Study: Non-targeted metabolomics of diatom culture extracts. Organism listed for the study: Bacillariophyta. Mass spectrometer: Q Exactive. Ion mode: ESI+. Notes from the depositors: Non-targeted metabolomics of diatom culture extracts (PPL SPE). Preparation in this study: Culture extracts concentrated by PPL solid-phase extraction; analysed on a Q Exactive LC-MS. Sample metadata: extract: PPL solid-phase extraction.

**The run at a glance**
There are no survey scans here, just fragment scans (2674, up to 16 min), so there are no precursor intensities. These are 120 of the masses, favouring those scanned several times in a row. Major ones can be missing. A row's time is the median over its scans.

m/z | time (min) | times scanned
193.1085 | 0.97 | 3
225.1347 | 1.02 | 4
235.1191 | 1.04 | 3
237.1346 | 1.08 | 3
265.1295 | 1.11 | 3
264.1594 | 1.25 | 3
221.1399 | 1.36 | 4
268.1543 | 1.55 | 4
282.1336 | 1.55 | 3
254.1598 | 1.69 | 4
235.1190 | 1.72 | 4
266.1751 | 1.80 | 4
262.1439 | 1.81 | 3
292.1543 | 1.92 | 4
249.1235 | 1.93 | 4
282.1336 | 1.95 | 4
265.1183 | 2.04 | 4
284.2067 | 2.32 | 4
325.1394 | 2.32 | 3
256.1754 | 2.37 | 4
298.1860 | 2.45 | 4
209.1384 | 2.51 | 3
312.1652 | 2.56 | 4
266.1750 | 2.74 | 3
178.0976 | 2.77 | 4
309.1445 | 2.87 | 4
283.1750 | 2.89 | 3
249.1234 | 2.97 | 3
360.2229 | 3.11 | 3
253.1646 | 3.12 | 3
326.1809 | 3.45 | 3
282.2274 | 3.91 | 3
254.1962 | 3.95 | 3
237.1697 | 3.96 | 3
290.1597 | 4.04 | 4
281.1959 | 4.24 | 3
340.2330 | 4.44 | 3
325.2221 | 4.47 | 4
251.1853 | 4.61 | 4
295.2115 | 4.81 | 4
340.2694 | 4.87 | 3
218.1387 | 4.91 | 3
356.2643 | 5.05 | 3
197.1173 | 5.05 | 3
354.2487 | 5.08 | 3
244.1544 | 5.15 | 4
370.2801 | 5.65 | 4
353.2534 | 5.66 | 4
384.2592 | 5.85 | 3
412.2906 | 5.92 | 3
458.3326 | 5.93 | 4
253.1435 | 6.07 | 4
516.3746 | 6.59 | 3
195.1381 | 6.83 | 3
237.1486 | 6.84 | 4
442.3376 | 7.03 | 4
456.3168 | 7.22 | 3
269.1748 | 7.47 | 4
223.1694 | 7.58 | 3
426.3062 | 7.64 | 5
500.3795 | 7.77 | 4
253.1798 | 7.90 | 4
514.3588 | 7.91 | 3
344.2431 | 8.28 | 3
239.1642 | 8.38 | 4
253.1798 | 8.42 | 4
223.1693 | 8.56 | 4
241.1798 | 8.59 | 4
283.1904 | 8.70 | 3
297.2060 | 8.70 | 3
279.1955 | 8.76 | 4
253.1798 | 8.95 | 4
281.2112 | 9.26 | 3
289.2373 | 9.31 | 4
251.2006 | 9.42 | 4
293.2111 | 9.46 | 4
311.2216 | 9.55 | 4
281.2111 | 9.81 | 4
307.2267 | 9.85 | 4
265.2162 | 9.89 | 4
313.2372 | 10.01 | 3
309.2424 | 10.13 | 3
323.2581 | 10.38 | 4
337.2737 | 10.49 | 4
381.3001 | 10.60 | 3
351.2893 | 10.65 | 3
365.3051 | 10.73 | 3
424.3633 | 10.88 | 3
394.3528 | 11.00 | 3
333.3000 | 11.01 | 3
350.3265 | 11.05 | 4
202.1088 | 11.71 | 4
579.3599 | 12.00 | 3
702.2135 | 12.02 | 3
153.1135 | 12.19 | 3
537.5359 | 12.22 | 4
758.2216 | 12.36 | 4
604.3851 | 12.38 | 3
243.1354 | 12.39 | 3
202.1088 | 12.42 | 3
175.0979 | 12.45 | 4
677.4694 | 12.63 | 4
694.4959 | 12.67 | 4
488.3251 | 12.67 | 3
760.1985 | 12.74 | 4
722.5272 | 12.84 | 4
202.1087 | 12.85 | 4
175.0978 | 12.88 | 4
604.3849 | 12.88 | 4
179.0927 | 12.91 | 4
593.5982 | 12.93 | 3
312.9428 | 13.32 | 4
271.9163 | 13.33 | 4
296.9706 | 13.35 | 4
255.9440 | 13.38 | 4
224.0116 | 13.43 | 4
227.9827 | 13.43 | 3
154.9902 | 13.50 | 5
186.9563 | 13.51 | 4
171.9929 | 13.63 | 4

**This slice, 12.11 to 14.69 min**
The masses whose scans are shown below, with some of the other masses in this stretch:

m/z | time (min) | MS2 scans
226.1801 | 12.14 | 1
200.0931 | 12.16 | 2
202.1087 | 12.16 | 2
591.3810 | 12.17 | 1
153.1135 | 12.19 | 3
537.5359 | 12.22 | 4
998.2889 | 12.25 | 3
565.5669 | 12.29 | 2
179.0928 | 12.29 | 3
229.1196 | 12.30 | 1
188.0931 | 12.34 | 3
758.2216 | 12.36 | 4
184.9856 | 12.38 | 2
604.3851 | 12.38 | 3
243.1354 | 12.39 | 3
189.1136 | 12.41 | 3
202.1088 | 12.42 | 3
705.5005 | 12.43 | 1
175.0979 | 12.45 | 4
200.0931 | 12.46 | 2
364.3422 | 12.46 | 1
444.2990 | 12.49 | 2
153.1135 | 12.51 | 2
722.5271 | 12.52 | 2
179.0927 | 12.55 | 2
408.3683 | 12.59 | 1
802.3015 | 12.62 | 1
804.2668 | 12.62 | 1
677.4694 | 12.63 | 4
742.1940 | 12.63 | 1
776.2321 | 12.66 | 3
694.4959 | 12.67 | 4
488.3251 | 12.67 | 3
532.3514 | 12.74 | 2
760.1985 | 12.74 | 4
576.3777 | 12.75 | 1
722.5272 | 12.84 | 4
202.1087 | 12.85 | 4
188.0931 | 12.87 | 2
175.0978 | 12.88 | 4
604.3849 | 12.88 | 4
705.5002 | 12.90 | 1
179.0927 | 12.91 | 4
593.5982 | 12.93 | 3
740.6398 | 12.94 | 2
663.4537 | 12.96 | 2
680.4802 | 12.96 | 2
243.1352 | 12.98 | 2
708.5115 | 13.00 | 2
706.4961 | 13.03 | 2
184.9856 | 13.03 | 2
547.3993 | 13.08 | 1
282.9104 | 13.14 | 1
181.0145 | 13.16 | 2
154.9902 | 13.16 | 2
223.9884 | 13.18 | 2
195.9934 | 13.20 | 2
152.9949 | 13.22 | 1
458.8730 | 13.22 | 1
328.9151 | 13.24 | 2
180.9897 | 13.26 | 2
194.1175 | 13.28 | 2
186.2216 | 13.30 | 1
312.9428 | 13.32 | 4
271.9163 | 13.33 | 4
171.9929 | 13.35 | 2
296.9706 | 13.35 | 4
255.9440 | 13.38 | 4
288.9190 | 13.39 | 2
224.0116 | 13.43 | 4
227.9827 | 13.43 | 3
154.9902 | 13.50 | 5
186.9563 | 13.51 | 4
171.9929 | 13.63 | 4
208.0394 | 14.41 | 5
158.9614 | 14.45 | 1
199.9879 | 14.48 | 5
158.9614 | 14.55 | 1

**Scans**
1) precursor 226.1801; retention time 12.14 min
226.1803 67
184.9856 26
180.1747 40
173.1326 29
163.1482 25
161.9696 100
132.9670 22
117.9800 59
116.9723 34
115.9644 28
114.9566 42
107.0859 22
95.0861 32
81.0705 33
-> Best ion formula, uncertain: C13H24NO2+. The call may need more than this one scan. Some main peaks are unassigned, so the spectrum may be mixed.

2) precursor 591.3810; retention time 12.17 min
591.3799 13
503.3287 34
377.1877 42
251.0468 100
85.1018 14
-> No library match. Formula candidates: C34H56O6P+, score 0.72. Top candidate: [M+H]+ of C34H55O6P. Under C34H56O6P+: fragment formulas: 503.3287 C30H48O4P+, 377.1877 C21H30O4P+, 251.0468 C12H12O4P+, 85.1018 C6H13+.

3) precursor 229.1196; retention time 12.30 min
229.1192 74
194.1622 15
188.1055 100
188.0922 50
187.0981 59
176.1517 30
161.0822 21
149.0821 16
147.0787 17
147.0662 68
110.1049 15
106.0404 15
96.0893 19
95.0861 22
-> Best ion formula, uncertain: C11H13N6+.
Peak assignments:
  229.1192: C11H13N6+ precursor
  188.1055: C10H12N4+•
  187.0981: C10H11N4+ (loss of CH2N2)
  161.0822: C8H9N4+ (loss of C3H4N2)
  149.0821: C7H9N4+ (loss of C4H4N2)
  147.0787: C8H9N3+•
  147.0662: C7H7N4+ (loss of C4H6N2)
  106.0404: C5H4N3+
  95.0861: C7H11+

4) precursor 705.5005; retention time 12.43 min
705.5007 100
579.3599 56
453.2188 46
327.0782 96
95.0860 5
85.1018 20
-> Best ion formula, uncertain: C45H70O4P+.
Peak assignments:
  705.5007: C45H70O4P+ precursor
  579.3599: C36H52O4P+
  327.0782: C18H16O4P+
  95.0860: C7H11+
  85.1018: C6H13+
Candidates for C45H69O4P [M+H]+, with the chance of each:
  tris(2-nonylphenyl) phosphate, CCCCCCCCCc1ccccc1OP(=O)(Oc1ccccc1CCCCCCCCC)Oc1ccccc1CCCCCCCCC (0.09)
  tris[2-(7-methyloctyl)phenyl] phosphate, CC(C)CCCCCCc1ccccc1OP(=O)(Oc1ccccc1CCCCCCC(C)C)Oc1ccccc1CCCCCCC(C)C (0.07)
  tris(4-nonylphenyl) phosphate, CCCCCCCCCc1ccc(OP(=O)(Oc2ccc(CCCCCCCCC)cc2)Oc2ccc(CCCCCCCCC)cc2)cc1 (0.07)
  CCCCCCC(C)(C)c1ccc(OP(=O)(Oc2ccc(C(C)(C)CCCCCC)cc2)Oc2ccc(C(C)(C)CCCCCC)cc2)cc1 (in silico) (0.04)
  none of these (0.73)

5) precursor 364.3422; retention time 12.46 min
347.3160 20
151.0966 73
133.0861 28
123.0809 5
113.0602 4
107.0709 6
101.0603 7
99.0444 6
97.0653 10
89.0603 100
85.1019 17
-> Tentatively 2-[2-(2-tetradecoxyethoxy)ethoxy]ethanol, CCCCCCCCCCCCCCOCCOCCOCCO or a related isomer (C20H42O4, [M+NH4]+).
Peak assignments:
  347.3160: C20H43O4+ (loss of NH3)
  151.0966: C6H15O4+
  113.0602: C6H9O2+
  107.0709: C4H11O3+
  101.0603: C5H9O2+
  99.0444: C5H7O2+
  97.0653: C6H9O+
  85.1019: C6H13+
Candidates for C20H42O4 [M+NH4]+, with the chance of each:
  2-[2-(2-tetradecoxyethoxy)ethoxy]ethanol, CCCCCCCCCCCCCCOCCOCCOCCO (0.36)
  none of these (0.64)

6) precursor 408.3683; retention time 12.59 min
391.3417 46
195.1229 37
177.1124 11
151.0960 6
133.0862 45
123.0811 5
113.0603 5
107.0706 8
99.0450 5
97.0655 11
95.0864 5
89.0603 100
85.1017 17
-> Tentatively 2-[2-[2-(2-tetradecoxyethoxy)ethoxy]ethoxy]ethanol, CCCCCCCCCCCCCCOCCOCCOCCOCCO or a related isomer (C22H46O5, [M+NH4]+). Likely class: Organooxygen compounds.
Peak assignments:
  195.1229: C8H19O5+
  151.0960: C6H15O4+
  113.0603: C6H9O2+
  107.0706: C4H11O3+
  99.0450: C5H7O2+
  97.0655: C6H9O+
  95.0864: C7H11+
  85.1017: C6H13+

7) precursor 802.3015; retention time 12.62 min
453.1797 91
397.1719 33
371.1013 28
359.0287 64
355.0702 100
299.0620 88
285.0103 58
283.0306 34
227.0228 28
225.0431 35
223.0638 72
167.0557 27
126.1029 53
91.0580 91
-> Likely siloxane background ion.

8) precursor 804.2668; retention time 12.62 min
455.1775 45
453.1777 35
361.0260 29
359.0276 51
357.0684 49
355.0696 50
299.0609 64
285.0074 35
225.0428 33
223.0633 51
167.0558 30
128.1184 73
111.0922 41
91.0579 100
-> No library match. No confident formula. By mass alone: 128.1184 C6H14N3+, 111.0922 C6H11N2+.

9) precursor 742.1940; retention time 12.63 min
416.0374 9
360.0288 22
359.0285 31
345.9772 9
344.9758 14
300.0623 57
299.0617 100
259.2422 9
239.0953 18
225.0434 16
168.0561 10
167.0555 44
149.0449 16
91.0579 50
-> Likely siloxane background ion.

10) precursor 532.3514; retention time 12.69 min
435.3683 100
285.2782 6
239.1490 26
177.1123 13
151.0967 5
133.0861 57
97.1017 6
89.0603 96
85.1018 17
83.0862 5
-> Tentatively CCCCCCCCCCCCCCOCCOCCOCCOCCOCCOS(=O)(=O)O or a related isomer (C24H50O9S, [M+NH4]+).
Peak assignments:
  435.3683: C24H51O6+ (loss of H3NO3S)
  239.1490: C10H23O6+
  177.1123: C8H17O4+
  151.0967: C6H15O4+
  133.0861: C6H13O3+
  97.1017: C7H13+
  89.0603: C4H9O2+
  85.1018: C6H13+
  83.0862: C6H11+

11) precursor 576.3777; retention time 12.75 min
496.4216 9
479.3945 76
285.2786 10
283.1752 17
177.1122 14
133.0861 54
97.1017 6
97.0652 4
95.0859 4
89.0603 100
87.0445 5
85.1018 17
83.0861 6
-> Tentatively CCCCCCCCCCCCCCOCCOCCOCCOCCOCCOCCOS(=O)(=O)O or a related isomer (C26H54O10S, [M+NH4]+).
Peak assignments:
  479.3945: C26H55O7+ (loss of H3NO3S)
  283.1752: C12H27O7+
  177.1122: C8H17O4+
  133.0861: C6H13O3+
  97.1017: C7H13+
  97.0652: C6H9O+
  95.0859: C7H11+
  89.0603: C4H9O2+
  87.0445: C4H7O2+
  85.1018: C6H13+
  83.0861: C6H11+

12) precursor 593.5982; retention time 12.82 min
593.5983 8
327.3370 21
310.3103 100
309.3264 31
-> Ion formula C38H77N2O2+; adduct and structure open.

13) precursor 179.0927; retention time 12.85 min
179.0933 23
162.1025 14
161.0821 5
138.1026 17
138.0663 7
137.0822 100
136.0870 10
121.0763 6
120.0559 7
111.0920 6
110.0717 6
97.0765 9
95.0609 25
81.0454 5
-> C8H11N4O+; most likely C8H10N4O as [M+H]+. No structure assigned.
Peak assignments:
  179.0933: C8H11N4O+ precursor
  161.0821: C8H9N4+ (loss of H2O)
  138.0663: C6H8N3O+ (loss of C2H3N)
  137.0822: C6H9N4+ (loss of C2H2O)
  136.0870: C7H10N3+ (loss of HNCO)
  121.0763: C7H9N2+ (loss of CH2N2O)
  120.0559: C6H6N3+ (loss of C2H5NO)
  111.0920: C6H11N2+ (loss of C2N2O)
  110.0717: C5H8N3+ (loss of C3H3NO)
  97.0765: C5H9N2+ (loss of C3H2N2O)
  95.0609: C5H7N2+ (loss of C3H4N2O)
  81.0454: C4H5N2+ (loss of C4H6N2O)

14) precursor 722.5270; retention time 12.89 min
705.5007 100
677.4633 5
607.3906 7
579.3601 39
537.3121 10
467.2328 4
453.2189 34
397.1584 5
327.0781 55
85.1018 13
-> Best ion formula, uncertain: C45H73NO4P+.
Peak assignments:
  705.5007: C45H70O4P+ (loss of NH3)
  579.3601: C36H52O4P+
  397.1584: C23H26O4P+
  327.0781: C18H16O4P+
  85.1018: C6H13+
Candidates for C45H69O4P [M+NH4]+, with the chance of each:
  tris(4-nonylphenyl) phosphate, CCCCCCCCCc1ccc(OP(=O)(Oc2ccc(CCCCCCCCC)cc2)Oc2ccc(CCCCCCCCC)cc2)cc1 (0.20)
  tris(2-nonylphenyl) phosphate, CCCCCCCCCc1ccccc1OP(=O)(Oc1ccccc1CCCCCCCCC)Oc1ccccc1CCCCCCCCC (0.05)
  (3-nonylphenyl) bis(4-nonylphenyl) phosphate, CCCCCCCCCc1ccc(OP(=O)(Oc2ccc(CCCCCCCCC)cc2)Oc2cccc(CCCCCCCCC)c2)cc1 (0.03)
  CC(C)CCCCCCc1ccc(OP(=O)(Oc2ccc(CCCCCCC(C)C)cc2)Oc2ccc(CCCCCCC(C)C)cc2)cc1 (in silico) (0.03)
  none of these (0.69)

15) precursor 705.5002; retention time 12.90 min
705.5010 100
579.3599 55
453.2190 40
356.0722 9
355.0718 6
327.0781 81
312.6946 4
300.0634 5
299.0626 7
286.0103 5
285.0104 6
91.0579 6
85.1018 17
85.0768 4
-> Best ion formula, uncertain: C45H70O4P+. This scan alone may not settle the call.
Peak assignments:
  705.5010: C45H70O4P+ precursor
  579.3599: C36H52O4P+
  453.2190: C27H34O4P+
  85.1018: C6H13+
Candidates for C45H69O4P [M+H]+, with the chance of each:
  tris(2-nonylphenyl) phosphate, CCCCCCCCCc1ccccc1OP(=O)(Oc1ccccc1CCCCCCCCC)Oc1ccccc1CCCCCCCCC (0.10)
  CCCCCCC(C)(C)c1ccc(OP(=O)(Oc2ccc(C(C)(C)CCCCCC)cc2)Oc2ccc(C(C)(C)CCCCCC)cc2)cc1 (in silico) (0.04)
  tris(4-nonylphenyl) phosphate, CCCCCCCCCc1ccc(OP(=O)(Oc2ccc(CCCCCCCCC)cc2)Oc2ccc(CCCCCCCCC)cc2)cc1 (0.03)
  none of these (0.83)

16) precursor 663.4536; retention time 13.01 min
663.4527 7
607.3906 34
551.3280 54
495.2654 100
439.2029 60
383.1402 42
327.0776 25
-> Ion formula C42H64O4P+; adduct and structure open.

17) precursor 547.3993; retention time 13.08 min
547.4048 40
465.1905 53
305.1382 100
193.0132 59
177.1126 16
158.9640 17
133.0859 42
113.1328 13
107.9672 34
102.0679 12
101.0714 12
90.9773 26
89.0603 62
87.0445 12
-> C33H55O6+; most likely C33H54O6 as [M+H]+. No structure assigned.

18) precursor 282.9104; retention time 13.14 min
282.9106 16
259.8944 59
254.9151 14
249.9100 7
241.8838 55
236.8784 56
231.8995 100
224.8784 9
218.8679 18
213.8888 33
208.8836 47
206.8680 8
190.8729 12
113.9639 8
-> Likely inorganic or metal-containing ion.

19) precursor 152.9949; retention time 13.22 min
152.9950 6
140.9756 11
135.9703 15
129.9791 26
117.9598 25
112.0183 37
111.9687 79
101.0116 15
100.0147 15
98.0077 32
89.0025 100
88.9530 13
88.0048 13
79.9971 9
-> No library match. No confident formula.

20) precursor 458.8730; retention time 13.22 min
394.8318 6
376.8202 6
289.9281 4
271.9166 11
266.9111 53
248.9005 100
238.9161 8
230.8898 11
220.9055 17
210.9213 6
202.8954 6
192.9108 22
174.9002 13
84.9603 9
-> Likely inorganic or metal-containing ion.

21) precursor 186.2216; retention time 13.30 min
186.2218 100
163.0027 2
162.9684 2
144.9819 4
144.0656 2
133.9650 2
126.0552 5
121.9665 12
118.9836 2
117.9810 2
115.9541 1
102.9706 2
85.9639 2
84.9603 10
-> Best ion formula, uncertain: C12H28N+.

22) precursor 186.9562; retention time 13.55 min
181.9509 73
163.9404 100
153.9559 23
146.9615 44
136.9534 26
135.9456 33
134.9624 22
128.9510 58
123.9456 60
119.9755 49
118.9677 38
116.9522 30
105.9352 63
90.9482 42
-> Likely inorganic or metal-containing ion.

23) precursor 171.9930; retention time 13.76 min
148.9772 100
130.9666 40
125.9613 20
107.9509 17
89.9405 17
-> Likely inorganic or metal-containing ion.

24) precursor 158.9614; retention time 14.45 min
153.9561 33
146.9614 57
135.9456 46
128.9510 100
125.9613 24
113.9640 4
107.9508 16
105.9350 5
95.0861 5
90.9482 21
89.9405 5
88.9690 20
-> Likely salt cluster ion.

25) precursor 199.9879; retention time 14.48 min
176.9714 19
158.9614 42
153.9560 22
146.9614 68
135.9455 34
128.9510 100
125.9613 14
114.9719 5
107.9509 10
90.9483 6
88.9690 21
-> Likely inorganic or metal-containing ion.

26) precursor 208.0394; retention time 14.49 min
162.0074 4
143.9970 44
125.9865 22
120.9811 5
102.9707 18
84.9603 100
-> Reads as calcium adduct ion (CaC7H10N3O2+).

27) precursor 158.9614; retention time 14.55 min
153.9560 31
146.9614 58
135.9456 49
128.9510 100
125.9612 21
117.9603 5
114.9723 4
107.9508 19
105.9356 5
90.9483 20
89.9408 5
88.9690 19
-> Likely salt cluster ion.

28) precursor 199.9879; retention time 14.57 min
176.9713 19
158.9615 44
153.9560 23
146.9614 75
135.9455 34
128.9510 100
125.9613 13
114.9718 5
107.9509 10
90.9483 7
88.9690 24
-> Likely inorganic or metal-containing ion.

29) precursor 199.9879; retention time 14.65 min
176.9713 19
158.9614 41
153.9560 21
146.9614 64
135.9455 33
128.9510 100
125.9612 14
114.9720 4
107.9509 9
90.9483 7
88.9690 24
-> Likely inorganic or metal-containing ion.

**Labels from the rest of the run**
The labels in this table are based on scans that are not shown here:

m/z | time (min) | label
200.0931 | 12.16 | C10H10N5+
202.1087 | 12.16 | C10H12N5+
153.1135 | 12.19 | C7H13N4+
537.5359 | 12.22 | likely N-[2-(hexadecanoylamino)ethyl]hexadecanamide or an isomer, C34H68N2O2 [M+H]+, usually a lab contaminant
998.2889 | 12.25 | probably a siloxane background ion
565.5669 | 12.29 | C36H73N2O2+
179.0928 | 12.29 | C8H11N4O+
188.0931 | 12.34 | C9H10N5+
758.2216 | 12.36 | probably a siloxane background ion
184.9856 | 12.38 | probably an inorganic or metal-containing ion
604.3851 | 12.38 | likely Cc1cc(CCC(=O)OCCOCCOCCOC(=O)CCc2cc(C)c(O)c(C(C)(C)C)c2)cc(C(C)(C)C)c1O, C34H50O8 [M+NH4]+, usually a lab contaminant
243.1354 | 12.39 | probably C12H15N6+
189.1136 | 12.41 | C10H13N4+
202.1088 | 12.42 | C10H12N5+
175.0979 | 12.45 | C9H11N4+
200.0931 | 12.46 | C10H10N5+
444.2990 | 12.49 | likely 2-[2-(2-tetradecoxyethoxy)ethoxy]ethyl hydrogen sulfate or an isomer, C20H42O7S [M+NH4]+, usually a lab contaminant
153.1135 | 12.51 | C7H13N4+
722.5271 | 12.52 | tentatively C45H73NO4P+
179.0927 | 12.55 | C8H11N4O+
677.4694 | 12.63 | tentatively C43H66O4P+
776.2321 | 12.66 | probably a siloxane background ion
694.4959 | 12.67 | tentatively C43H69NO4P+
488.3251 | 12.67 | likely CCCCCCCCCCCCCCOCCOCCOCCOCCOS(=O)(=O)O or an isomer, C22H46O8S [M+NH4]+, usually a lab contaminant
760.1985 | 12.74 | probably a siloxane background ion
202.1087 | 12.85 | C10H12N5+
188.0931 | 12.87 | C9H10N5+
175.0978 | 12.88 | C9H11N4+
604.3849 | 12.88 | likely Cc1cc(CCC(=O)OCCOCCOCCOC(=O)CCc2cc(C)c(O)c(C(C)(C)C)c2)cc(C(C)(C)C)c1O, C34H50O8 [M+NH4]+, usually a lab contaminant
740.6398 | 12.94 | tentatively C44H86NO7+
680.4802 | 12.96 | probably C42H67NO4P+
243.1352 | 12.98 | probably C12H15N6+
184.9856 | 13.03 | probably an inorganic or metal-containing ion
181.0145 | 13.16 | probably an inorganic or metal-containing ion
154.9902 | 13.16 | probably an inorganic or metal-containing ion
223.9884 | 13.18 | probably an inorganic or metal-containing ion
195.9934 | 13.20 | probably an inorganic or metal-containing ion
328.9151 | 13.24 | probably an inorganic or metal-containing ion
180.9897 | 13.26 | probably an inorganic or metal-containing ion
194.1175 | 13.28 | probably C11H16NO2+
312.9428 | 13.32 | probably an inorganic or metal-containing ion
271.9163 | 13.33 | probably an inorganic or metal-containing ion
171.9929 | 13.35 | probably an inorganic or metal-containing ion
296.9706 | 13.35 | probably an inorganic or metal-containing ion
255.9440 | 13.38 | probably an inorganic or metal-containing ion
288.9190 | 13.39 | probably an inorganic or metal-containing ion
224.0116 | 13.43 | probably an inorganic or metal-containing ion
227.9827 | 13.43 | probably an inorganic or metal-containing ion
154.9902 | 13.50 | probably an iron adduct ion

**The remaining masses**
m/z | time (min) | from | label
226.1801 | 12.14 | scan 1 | tentatively C13H24NO2+ (the spectrum may be mixed)
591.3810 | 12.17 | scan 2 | unlabelled
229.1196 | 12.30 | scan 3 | tentatively C11H13N6+
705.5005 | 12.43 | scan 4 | tentatively C45H70O4P+
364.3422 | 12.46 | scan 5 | tentatively 2-[2-(2-tetradecoxyethoxy)ethoxy]ethanol or an isomer, C20H42O4 [M+NH4]+, usually a lab contaminant
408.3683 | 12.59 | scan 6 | tentatively 2-[2-[2-(2-tetradecoxyethoxy)ethoxy]ethoxy]ethanol or an isomer, C22H46O5 [M+NH4]+, usually a lab contaminant
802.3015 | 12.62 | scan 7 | probably a siloxane background ion
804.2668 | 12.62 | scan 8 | unlabelled
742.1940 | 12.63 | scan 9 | probably a siloxane background ion
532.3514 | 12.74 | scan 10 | tentatively CCCCCCCCCCCCCCOCCOCCOCCOCCOCCOS(=O)(=O)O or an isomer, C24H50O9S [M+NH4]+, usually a lab contaminant
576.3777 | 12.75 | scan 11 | tentatively CCCCCCCCCCCCCCOCCOCCOCCOCCOCCOCCOS(=O)(=O)O or an isomer, C26H54O10S [M+NH4]+, usually a lab contaminant
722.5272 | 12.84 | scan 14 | tentatively C45H73NO4P+
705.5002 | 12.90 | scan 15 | tentatively C45H70O4P+
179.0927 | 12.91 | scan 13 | probably C8H10N4O [M+H]+
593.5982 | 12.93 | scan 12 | probably C38H77N2O2+
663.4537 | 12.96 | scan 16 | probably C42H64O4P+
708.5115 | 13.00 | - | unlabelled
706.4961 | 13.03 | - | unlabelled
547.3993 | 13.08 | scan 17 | probably C33H54O6 [M+H]+
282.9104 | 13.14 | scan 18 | probably an inorganic or metal-containing ion
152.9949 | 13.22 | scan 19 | unlabelled
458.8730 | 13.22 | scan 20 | probably an inorganic or metal-containing ion
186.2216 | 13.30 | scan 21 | tentatively C12H28N+
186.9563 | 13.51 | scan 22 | probably an inorganic or metal-containing ion
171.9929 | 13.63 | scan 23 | probably an inorganic or metal-containing ion
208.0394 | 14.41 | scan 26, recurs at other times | probably a calcium adduct ion (perhaps background, or a peak's tail)
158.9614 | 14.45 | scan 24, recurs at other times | probably a salt cluster ion (perhaps background, or a peak's tail)
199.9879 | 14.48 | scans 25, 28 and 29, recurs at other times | probably an inorganic or metal-containing ion (perhaps background, or a peak's tail)
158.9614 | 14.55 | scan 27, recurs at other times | probably a salt cluster ion (perhaps background, or a peak's tail)